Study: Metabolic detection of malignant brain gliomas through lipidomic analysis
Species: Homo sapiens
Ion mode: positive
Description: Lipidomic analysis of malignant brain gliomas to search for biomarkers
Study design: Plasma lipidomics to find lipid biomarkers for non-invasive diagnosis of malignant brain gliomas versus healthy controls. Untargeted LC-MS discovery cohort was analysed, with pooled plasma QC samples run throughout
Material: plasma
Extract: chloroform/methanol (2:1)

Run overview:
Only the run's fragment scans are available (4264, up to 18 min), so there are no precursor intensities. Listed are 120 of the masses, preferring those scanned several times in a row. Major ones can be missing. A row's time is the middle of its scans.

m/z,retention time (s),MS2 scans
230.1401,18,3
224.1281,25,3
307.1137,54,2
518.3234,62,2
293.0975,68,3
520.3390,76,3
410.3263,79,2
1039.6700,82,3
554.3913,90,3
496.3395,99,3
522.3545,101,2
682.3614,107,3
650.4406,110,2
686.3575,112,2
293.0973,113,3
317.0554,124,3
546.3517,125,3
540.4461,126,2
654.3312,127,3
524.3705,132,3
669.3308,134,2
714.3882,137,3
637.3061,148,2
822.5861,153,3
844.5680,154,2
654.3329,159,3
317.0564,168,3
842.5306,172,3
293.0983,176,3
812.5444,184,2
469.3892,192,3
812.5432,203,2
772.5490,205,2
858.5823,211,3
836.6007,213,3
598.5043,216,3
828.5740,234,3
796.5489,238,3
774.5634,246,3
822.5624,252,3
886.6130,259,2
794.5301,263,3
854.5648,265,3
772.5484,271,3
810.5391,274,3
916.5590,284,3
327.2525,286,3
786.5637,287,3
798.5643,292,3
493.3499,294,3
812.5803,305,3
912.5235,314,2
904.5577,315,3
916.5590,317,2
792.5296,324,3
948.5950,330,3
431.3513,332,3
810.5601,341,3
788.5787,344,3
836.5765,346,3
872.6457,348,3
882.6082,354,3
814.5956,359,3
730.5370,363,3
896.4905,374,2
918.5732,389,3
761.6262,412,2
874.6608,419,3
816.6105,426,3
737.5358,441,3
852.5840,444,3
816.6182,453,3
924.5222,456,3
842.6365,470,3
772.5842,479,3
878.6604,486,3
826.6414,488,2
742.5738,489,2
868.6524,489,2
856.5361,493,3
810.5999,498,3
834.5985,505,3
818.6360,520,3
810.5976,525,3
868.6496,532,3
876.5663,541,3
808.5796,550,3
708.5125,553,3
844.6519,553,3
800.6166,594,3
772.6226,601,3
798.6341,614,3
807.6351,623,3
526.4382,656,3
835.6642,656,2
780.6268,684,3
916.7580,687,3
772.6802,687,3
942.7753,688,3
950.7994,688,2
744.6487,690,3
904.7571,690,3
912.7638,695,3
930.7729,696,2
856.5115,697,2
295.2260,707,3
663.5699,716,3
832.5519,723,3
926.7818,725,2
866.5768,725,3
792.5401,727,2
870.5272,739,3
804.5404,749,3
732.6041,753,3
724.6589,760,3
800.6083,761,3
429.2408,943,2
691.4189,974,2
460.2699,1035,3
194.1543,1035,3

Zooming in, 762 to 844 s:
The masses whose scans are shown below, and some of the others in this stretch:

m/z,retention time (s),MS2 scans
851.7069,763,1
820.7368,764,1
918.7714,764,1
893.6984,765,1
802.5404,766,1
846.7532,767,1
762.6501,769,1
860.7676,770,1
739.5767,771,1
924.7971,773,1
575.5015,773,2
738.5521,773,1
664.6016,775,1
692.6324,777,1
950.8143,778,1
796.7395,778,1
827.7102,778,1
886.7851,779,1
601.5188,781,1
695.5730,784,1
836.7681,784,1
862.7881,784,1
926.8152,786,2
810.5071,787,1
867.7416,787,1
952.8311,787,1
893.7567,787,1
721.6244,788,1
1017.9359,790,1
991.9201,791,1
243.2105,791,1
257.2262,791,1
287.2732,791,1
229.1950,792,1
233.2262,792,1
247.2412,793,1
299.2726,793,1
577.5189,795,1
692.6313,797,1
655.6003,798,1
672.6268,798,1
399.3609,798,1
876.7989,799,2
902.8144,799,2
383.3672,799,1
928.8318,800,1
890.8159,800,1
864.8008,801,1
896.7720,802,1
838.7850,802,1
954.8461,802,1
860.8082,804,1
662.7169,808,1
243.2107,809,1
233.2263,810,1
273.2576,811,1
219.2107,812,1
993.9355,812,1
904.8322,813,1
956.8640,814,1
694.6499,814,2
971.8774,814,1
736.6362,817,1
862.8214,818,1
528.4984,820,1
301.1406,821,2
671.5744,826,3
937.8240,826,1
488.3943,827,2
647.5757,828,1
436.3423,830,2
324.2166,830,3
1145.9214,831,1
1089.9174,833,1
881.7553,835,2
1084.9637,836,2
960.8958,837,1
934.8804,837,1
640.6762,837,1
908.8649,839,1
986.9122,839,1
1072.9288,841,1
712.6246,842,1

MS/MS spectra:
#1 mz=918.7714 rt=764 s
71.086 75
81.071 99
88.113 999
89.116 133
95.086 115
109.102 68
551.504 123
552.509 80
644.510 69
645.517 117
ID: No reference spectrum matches. Formula: undetermined. Small ions: 109.102 C8H13+, 95.086 C7H11+, 88.113 C5H14N+, 81.071 C6H9+, 71.086 C5H11+.

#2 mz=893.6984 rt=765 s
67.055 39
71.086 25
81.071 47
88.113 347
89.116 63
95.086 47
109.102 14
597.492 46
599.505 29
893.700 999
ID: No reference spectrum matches. Formula: undetermined. Small ions: 95.086 C7H11+, 88.113 C5H14N+, 81.071 C6H9+, 71.086 C5H11+, 67.055 C5H7+.

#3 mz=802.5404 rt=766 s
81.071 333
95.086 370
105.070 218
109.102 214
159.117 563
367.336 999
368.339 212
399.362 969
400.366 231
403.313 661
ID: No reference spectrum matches. Formula: undetermined. Small ions: 159.117 C12H15+, 109.102 C8H13+, 105.070 C8H9+, 95.086 C7H11+, 81.071 C6H9+.

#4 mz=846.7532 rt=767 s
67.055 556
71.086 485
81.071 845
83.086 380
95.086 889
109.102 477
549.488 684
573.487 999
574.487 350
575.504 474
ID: Composition C53H100NO6+; not identified further. (p = 1.00). Likely class: Glycerolipids.
Assigned peaks: 67.055: C5H7+ | 71.086: C5H11+ | 81.071: C6H9+ | 83.086: C6H11+ | 95.086: C7H11+ | 109.102: C8H13+ | 549.488: C35H65O4+ | 573.487: C37H65O4+ | 574.487: C36H64NO4+ | 575.504: C37H67O4+

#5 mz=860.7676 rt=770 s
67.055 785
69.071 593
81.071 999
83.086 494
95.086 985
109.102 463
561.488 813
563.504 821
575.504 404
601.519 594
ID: Composition C54H102NO6+; not identified further. (p = 1.00). Likely class: Glycerolipids.
Assigned peaks: 67.055: C5H7+ | 69.071: C5H9+ | 81.071: C6H9+ | 83.086: C6H11+ | 95.086: C7H11+ | 109.102: C8H13+ | 561.488: C36H65O4+ | 563.504: C36H67O4+ | 575.504: C37H67O4+ | 601.519: C39H69O4+

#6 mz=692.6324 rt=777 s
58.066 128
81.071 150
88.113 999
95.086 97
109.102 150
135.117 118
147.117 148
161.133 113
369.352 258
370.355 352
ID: Composition C47H82NO2+; not identified further. (p = 0.95). Likely class: Steroids and steroid derivatives.
Assigned peaks: 81.071: C6H9+ | 95.086: C7H11+ | 109.102: C8H13+ | 135.117: C10H15+ | 147.117: C11H15+ | 161.133: C12H17+ | 369.352: C27H45+

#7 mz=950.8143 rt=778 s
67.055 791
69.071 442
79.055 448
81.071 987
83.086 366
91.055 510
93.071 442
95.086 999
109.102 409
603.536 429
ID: triacylglycerol; TG 58:7; C61H104O6; [M+NH4]+.
Assigned peaks: 67.055: C5H7+ | 69.071: C5H9+ | 79.055: C6H7+ | 81.071: C6H9+ | 83.086: C6H11+ | 91.055: C7H7+ | 93.071: C7H9+ | 95.086: C7H11+ | 109.102: C8H13+ | 603.536: C39H71O4+

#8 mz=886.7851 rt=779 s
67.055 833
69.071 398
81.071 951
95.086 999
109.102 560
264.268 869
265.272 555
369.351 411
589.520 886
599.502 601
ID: Composition C56H104NO6+; not identified further. (p = 1.00). Likely class: Glycerolipids.
Assigned peaks: 67.055: C5H7+ | 69.071: C5H9+ | 81.071: C6H9+ | 95.086: C7H11+ | 109.102: C8H13+ | 264.268: C18H34N+ | 369.351: C27H45+ | 589.520: C38H69O4+ | 599.502: C39H67O4+

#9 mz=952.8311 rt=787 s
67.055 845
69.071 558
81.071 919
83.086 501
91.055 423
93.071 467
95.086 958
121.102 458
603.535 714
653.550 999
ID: Level 3: TG 58:6 | C61H106O6 | [M+NH4]+.
Assigned peaks: 67.055: C5H7+ | 69.071: C5H9+ | 81.071: C6H9+ | 83.086: C6H11+ | 91.055: C7H7+ | 93.071: C7H9+ | 95.086: C7H11+ | 121.102: C9H13+ | 603.535: C39H71O4+ | 653.550: C43H73O4+

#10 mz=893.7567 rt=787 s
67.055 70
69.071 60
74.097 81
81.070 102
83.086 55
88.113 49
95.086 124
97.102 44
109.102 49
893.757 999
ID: Best ion formula, uncertain: C56H102NaO6+.
Assigned peaks: 67.055: C5H7+ | 69.071: C5H9+ | 81.070: C6H9+ | 83.086: C6H11+ | 95.086: C7H11+ | 97.102: C7H13+ | 109.102: C8H13+ | 893.757: precursor

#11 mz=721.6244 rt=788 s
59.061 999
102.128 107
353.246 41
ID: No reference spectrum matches. Formula: undetermined. Small ions: 102.128 C6H16N+, 59.061 C2H7N2+.

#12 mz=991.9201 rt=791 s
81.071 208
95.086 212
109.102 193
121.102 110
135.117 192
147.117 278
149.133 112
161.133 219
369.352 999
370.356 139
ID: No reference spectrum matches. Formula: undetermined. Small ions: 161.133 C12H17+, 149.133 C11H17+, 147.117 C11H15+, 135.117 C10H15+, 121.102 C9H13+, 109.102 C8H13+, 95.086 C7H11+, 81.071 C6H9+.

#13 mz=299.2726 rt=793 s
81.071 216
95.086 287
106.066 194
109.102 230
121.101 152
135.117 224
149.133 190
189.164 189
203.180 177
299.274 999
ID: Composition C22H35+; not identified further. (p = 0.98).
Assigned peaks: 81.071: C6H9+ | 95.086: C7H11+ | 109.102: C8H13+ | 121.101: C9H13+ | 135.117: C10H15+ | 149.133: C11H17+ | 189.164: C14H21+ | 203.180: C15H23+ (C7H12 lost) | 299.274: precursor

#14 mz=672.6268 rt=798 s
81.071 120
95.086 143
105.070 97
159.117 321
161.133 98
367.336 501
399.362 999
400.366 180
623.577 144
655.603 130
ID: Likely formula C44H78O3 ([M+NH4]+, ion C44H82NO3+). (p = 0.99). Likely class: Steroids and steroid derivatives.
Assigned peaks: 81.071: C6H9+ | 95.086: C7H11+ | 105.070: C8H9+ | 159.117: C12H15+ | 161.133: C12H17+ | 367.336: C27H43+ | 399.362: C28H47O+ | 623.577: C43H75O2+ | 655.603: C44H79O3+ (NH3 lost)
Candidates for C44H78O3 [M+NH4]+, with the chance of each: CCCCCCCCCCCCCCCC(=O)OC1CCC2(C)C(=CC(OC)C3C2CCC2(C)C(C(C)CCCC(C)C)CCC32)C1 (in silico) (0.11) | CCCCCCCCCCCCCCCC(=O)OC1C=C2C(OC)CC3C(CCC4(C)C(C(C)CCCC(C)C)CCC34)C2(C)CC1 (in silico) (0.03) | none of these (0.86)

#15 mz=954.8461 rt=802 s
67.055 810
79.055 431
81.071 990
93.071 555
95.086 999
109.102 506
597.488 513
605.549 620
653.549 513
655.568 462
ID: Composition C61H112NO6+; not identified further. (p = 0.99). Likely class: Glycerolipids.
Assigned peaks: 67.055: C5H7+ | 79.055: C6H7+ | 81.071: C6H9+ | 93.071: C7H9+ | 95.086: C7H11+ | 109.102: C8H13+ | 597.488: C39H65O4+ | 605.549: C39H73O4+ | 653.549: C43H73O4+ | 655.568: C43H75O4+

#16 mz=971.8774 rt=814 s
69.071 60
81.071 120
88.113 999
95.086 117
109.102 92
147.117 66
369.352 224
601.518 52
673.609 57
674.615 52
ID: Composition C62H116NO6+; not identified further. (p = 0.94) Likely class: Glycerolipids. What was isolated is the M+1 isotope of that ion.

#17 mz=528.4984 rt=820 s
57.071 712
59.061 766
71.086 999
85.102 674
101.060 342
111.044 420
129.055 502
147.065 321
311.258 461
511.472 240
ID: Likely formula C32H62O4 ([M+NH4]+, ion C32H66NO4+). (p = 0.90). Likely class: Fatty Acyls.
Assigned peaks: 57.071: C4H9+ | 71.086: C5H11+ | 85.102: C6H13+ | 101.060: C5H9O2+ | 111.044: C6H7O2+ | 129.055: C6H9O3+ | 147.065: C6H11O4+ | 511.472: C32H63O4+ (NH3 lost)
Candidates for C32H62O4 [M+NH4]+, with the chance of each: bis(11-methyldodecyl) hexanedioate, CC(C)CCCCCCCCCCOC(=O)CCCCC(=O)OCCCCCCCCCCC(C)C (0.16) | ditridecyl hexanedioate, CCCCCCCCCCCCCOC(=O)CCCCC(=O)OCCCCCCCCCCCCC (0.12) | none of these (0.72)

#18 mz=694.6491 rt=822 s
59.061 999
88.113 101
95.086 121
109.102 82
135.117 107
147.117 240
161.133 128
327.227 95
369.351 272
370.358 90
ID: Composition C47H84NO2+; not identified further. Some main peaks are unassigned, so the spectrum may be mixed.

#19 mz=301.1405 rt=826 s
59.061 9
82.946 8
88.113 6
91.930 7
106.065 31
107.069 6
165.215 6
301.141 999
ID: Best ion formula, uncertain: C16H22NaO4+. This scan alone may not settle the call.

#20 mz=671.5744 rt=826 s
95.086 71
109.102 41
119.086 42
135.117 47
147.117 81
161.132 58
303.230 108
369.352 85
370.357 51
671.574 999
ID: A weak lead: CE 18:2, C45H76O2, [M+Na]+. (p = 0.51).
Assigned peaks: 95.086: C7H11+ | 109.102: C8H13+ | 119.086: C9H11+ | 135.117: C10H15+ | 147.117: C11H15+ | 161.132: C12H17+ | 303.230: C18H32NaO2+ | 671.574: precursor

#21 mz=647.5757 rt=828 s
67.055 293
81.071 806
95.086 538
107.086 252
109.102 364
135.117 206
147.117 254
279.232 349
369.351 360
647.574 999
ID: A weak lead: CE 18:3, C45H74O2, [M+H]+. (p = 0.58).
Assigned peaks: 67.055: C5H7+ | 81.071: C6H9+ | 95.086: C7H11+ | 107.086: C8H11+ | 109.102: C8H13+ | 135.117: C10H15+ | 147.117: C11H15+ | 279.232: C18H31O2+ | 369.351: C27H45+ | 647.574: precursor

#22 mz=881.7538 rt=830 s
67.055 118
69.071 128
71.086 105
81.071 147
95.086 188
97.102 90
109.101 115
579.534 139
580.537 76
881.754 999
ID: Best ion formula, uncertain: C55H102NaO6+. (p = 0.72).
Assigned peaks: 67.055: C5H7+ | 69.071: C5H9+ | 71.086: C5H11+ | 81.071: C6H9+ | 95.086: C7H11+ | 97.102: C7H13+ | 109.101: C8H13+ | 881.754: precursor

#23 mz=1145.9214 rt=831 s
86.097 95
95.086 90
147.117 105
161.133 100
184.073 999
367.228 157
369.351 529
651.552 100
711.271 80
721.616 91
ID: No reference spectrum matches. Formula: undetermined. Small ions: 161.133 C12H17+, 147.117 C11H15+, 95.086 C7H11+, 86.097 C5H12N+.

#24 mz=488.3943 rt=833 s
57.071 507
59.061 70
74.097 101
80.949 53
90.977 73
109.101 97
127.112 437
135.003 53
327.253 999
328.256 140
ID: Best ion formula, uncertain: C27H54NO6+.
Assigned peaks: 57.071: C4H9+ | 109.101: C8H13+ | 127.112: C8H15O+ | 327.253: C19H35O4+

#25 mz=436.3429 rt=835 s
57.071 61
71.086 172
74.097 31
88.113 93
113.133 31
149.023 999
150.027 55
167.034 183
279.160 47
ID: Likely formula C26H42O4 ([M+NH4]+, ion C26H46NO4+). (p = 0.92). Likely class: Benzene and substituted derivatives.
Assigned peaks: 57.071: C4H9+ | 71.086: C5H11+ | 149.023: C8H5O3+ | 167.034: C8H7O4+ | 279.160: C16H23O4+
Candidates for C26H42O4 [M+NH4]+, with the chance of each: Dinonyl phthalate, CCCCCCCCCOC(=O)c1ccccc1C(=O)OCCCCCCCCC (0.11) | Octyl decyl phthalate, CCCCCCCCCCOC(=O)c1ccccc1C(=O)OCCCCCCCC (0.05) | 1-O-heptyl 2-O-undecyl benzene-1,2-dicarboxylate, CCCCCCCCCCCOC(=O)c1ccccc1C(=O)OCCCCCCC (0.04) | bis(2-ethylheptyl) benzene-1,2-dicarboxylate, CCCCCC(CC)COC(=O)c1ccccc1C(=O)OCC(CC)CCCCC (0.03) | none of these (0.77)

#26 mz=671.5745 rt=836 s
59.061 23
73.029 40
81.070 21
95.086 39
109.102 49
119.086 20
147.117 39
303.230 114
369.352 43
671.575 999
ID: A weak lead: CE 18:2, C45H76O2, [M+Na]+. (p = 0.51).
Assigned peaks: 73.029: C3H5O2+ | 81.070: C6H9+ | 95.086: C7H11+ | 109.102: C8H13+ | 119.086: C9H11+ | 147.117: C11H15+ | 303.230: C18H32NaO2+ | 671.575: precursor

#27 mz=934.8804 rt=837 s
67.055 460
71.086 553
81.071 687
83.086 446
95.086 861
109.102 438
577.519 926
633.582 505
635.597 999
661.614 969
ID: Composition C59H116NO6+; not identified further. (p = 0.99).
Assigned peaks: 67.055: C5H7+ | 71.086: C5H11+ | 81.071: C6H9+ | 83.086: C6H11+ | 95.086: C7H11+ | 109.102: C8H13+ | 577.519: C37H69O4+ | 633.582: C41H77O4+ | 635.597: C41H79O4+ | 661.614: C43H81O4+

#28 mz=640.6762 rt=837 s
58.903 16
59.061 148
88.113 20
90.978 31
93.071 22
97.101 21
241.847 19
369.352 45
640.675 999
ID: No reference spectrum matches. Formula: undetermined. Small ions: 97.101 C7H13+, 93.071 C7H9+, 88.113 C5H14N+, 59.061 C2H7N2+.

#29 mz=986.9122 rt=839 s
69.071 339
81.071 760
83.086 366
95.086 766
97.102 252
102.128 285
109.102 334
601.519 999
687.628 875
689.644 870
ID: Composition C63H120NO6+; not identified further. (p = 1.00). Likely class: Glycerolipids.
Assigned peaks: 69.071: C5H9+ | 81.071: C6H9+ | 83.086: C6H11+ | 95.086: C7H11+ | 97.102: C7H13+ | 109.102: C8H13+ | 601.519: C39H69O4+ | 687.628: C45H83O4+ | 689.644: C45H85O4+

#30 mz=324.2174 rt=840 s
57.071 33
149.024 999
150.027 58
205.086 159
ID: Tentatively 2-O-(3-methylbutyl) 1-O-pentyl benzene-1,2-dicarboxylate, CCCCCOC(=O)c1ccccc1C(=O)OCCC(C)C or a related isomer (C18H26O4, [M+NH4]+). (p = 0.51). Likely class: Benzene and substituted derivatives.
Assigned peaks: 149.024: C8H5O3+

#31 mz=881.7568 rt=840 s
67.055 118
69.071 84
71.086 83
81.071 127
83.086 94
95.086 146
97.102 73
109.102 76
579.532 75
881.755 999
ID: Best ion formula, uncertain: C55H102NaO6+. (p = 0.72).
Assigned peaks: 67.055: C5H7+ | 69.071: C5H9+ | 71.086: C5H11+ | 81.071: C6H9+ | 83.086: C6H11+ | 95.086: C7H11+ | 97.102: C7H13+ | 109.102: C8H13+ | 579.532: C35H72NaO4+ | 881.755: precursor

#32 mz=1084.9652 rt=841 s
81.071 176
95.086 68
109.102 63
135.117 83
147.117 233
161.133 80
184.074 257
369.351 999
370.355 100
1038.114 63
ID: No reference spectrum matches. Formula: undetermined. Small ions: 161.133 C12H17+, 147.117 C11H15+, 135.117 C10H15+, 109.102 C8H13+, 95.086 C7H11+, 81.071 C6H9+.

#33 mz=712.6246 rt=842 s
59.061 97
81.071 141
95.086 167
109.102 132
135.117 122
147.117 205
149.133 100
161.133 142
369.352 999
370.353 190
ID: Tentatively CCCCCCCCC=CCCCCCCCC(=O)OC(=O)OC1CCC2(C)C(=CCC3C2CCC2(C)C(C(C)CCCC(C)C)CCC32)C1 or a related isomer (C46H78O4, [M+NH4]+). (p = 0.52).
Assigned peaks: 81.071: C6H9+ | 95.086: C7H11+ | 109.102: C8H13+ | 135.117: C10H15+ | 147.117: C11H15+ | 149.133: C11H17+ | 161.133: C12H17+ | 369.352: C27H45+

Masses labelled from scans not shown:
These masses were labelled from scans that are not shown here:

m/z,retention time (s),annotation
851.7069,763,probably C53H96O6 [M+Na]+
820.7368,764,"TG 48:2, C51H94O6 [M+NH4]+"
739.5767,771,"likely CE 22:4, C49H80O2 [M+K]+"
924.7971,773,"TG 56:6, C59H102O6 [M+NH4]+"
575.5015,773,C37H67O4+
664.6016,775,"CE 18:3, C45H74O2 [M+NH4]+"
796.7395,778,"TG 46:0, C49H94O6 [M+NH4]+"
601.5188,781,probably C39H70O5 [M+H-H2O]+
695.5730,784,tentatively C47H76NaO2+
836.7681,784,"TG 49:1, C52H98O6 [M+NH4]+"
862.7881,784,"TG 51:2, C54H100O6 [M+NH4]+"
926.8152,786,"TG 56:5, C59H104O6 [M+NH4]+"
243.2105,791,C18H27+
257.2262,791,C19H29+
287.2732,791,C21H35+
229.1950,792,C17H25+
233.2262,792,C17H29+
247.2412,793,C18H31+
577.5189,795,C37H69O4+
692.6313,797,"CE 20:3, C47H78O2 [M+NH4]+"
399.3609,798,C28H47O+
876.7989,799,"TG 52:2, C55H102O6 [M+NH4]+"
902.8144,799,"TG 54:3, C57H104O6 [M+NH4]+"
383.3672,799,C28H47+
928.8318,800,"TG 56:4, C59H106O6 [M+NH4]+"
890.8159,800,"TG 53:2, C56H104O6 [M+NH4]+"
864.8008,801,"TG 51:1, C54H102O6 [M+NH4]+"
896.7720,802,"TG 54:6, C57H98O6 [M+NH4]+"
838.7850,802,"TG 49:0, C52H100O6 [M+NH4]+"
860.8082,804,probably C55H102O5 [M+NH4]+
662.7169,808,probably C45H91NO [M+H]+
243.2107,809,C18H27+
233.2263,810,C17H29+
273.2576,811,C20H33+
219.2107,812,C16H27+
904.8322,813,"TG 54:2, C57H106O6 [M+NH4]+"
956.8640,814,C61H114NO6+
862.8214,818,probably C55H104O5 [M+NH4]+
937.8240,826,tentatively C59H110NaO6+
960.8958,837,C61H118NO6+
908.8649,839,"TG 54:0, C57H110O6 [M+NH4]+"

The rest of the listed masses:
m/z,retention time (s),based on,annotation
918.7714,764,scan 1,unknown
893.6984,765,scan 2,unknown
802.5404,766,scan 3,unknown
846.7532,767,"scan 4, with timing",probably [M+NH4]+ of the molecule that gives 851.7069 (C53H96O6)
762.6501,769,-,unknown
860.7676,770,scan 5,C54H102NO6+
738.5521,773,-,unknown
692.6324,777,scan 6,C47H82NO2+
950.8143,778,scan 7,"TG 58:7, C61H104O6 [M+NH4]+"
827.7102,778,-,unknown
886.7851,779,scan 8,C56H104NO6+
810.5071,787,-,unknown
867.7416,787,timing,probably [M+Na]+ of the molecule that gives 862.7881 (TG 51:2)
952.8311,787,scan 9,"TG 58:6, C61H106O6 [M+NH4]+"
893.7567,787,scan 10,tentatively C56H102NaO6+
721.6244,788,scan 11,unknown
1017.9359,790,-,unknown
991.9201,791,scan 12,unknown
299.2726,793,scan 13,C22H35+
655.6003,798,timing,probably [M+H]+ of the molecule that gives 672.6268 (C44H78O3)
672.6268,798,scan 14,probably C44H78O3 [M+NH4]+
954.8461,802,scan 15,C61H112NO6+
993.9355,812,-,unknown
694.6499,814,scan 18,probably C47H84NO2+ (the spectrum may be mixed)
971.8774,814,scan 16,perhaps an isotope peak of C62H116NO6+
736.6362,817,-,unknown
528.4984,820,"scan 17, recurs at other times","probably C32H62O4 [M+NH4]+ (perhaps background, or a peak's tail)"
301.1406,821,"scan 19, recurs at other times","tentatively C16H22NaO4+ (perhaps background, or a peak's tail)"
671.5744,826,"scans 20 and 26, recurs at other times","tentatively CE 18:2, C45H76O2 [M+Na]+ (perhaps background, or a peak's tail)"
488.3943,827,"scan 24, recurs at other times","tentatively C27H54NO6+ (perhaps background, or a peak's tail)"
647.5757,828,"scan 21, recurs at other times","tentatively CE 18:3, C45H74O2 [M+H]+ (perhaps background, or a peak's tail)"
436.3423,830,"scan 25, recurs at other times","probably C26H42O4 [M+NH4]+ (perhaps background, or a peak's tail)"
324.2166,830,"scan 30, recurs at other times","tentatively 2-O-(3-methylbutyl) 1-O-pentyl benzene-1,2-dicarboxylate or an isomer, C18H26O4 [M+NH4]+, usually a lab contaminant (perhaps background, or a peak's tail)"
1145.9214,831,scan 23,unknown
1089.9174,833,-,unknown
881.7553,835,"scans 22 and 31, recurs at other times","tentatively C55H102NaO6+ (perhaps background, or a peak's tail)"
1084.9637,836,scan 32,unknown
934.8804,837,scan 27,C59H116NO6+
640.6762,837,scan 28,unknown
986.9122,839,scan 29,C63H120NO6+
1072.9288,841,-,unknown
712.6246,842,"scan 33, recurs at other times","tentatively CCCCCCCCC=CCCCCCCCC(=O)OC(=O)OC1CCC2(C)C(=CCC3C2CCC2(C)C(C(C)CCCC(C)C)CCC32)C1 or an isomer, C46H78O4 [M+NH4]+ (perhaps background, or a peak's tail)"

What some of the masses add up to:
- At 763 s, 2 masses probably come from one molecule, C53H96O6: 851.7069 [M+Na]+ and 846.7532 [M+NH4]+.
- At 784 s, 2 masses probably come from one molecule, TG 51:2 (C54H100O6): 862.7881 [M+NH4]+ and 867.7416 [M+Na]+.
- At 798 s, 2 masses probably come from one molecule, C44H78O3: 672.6268 [M+NH4]+ and 655.6003 [M+H]+.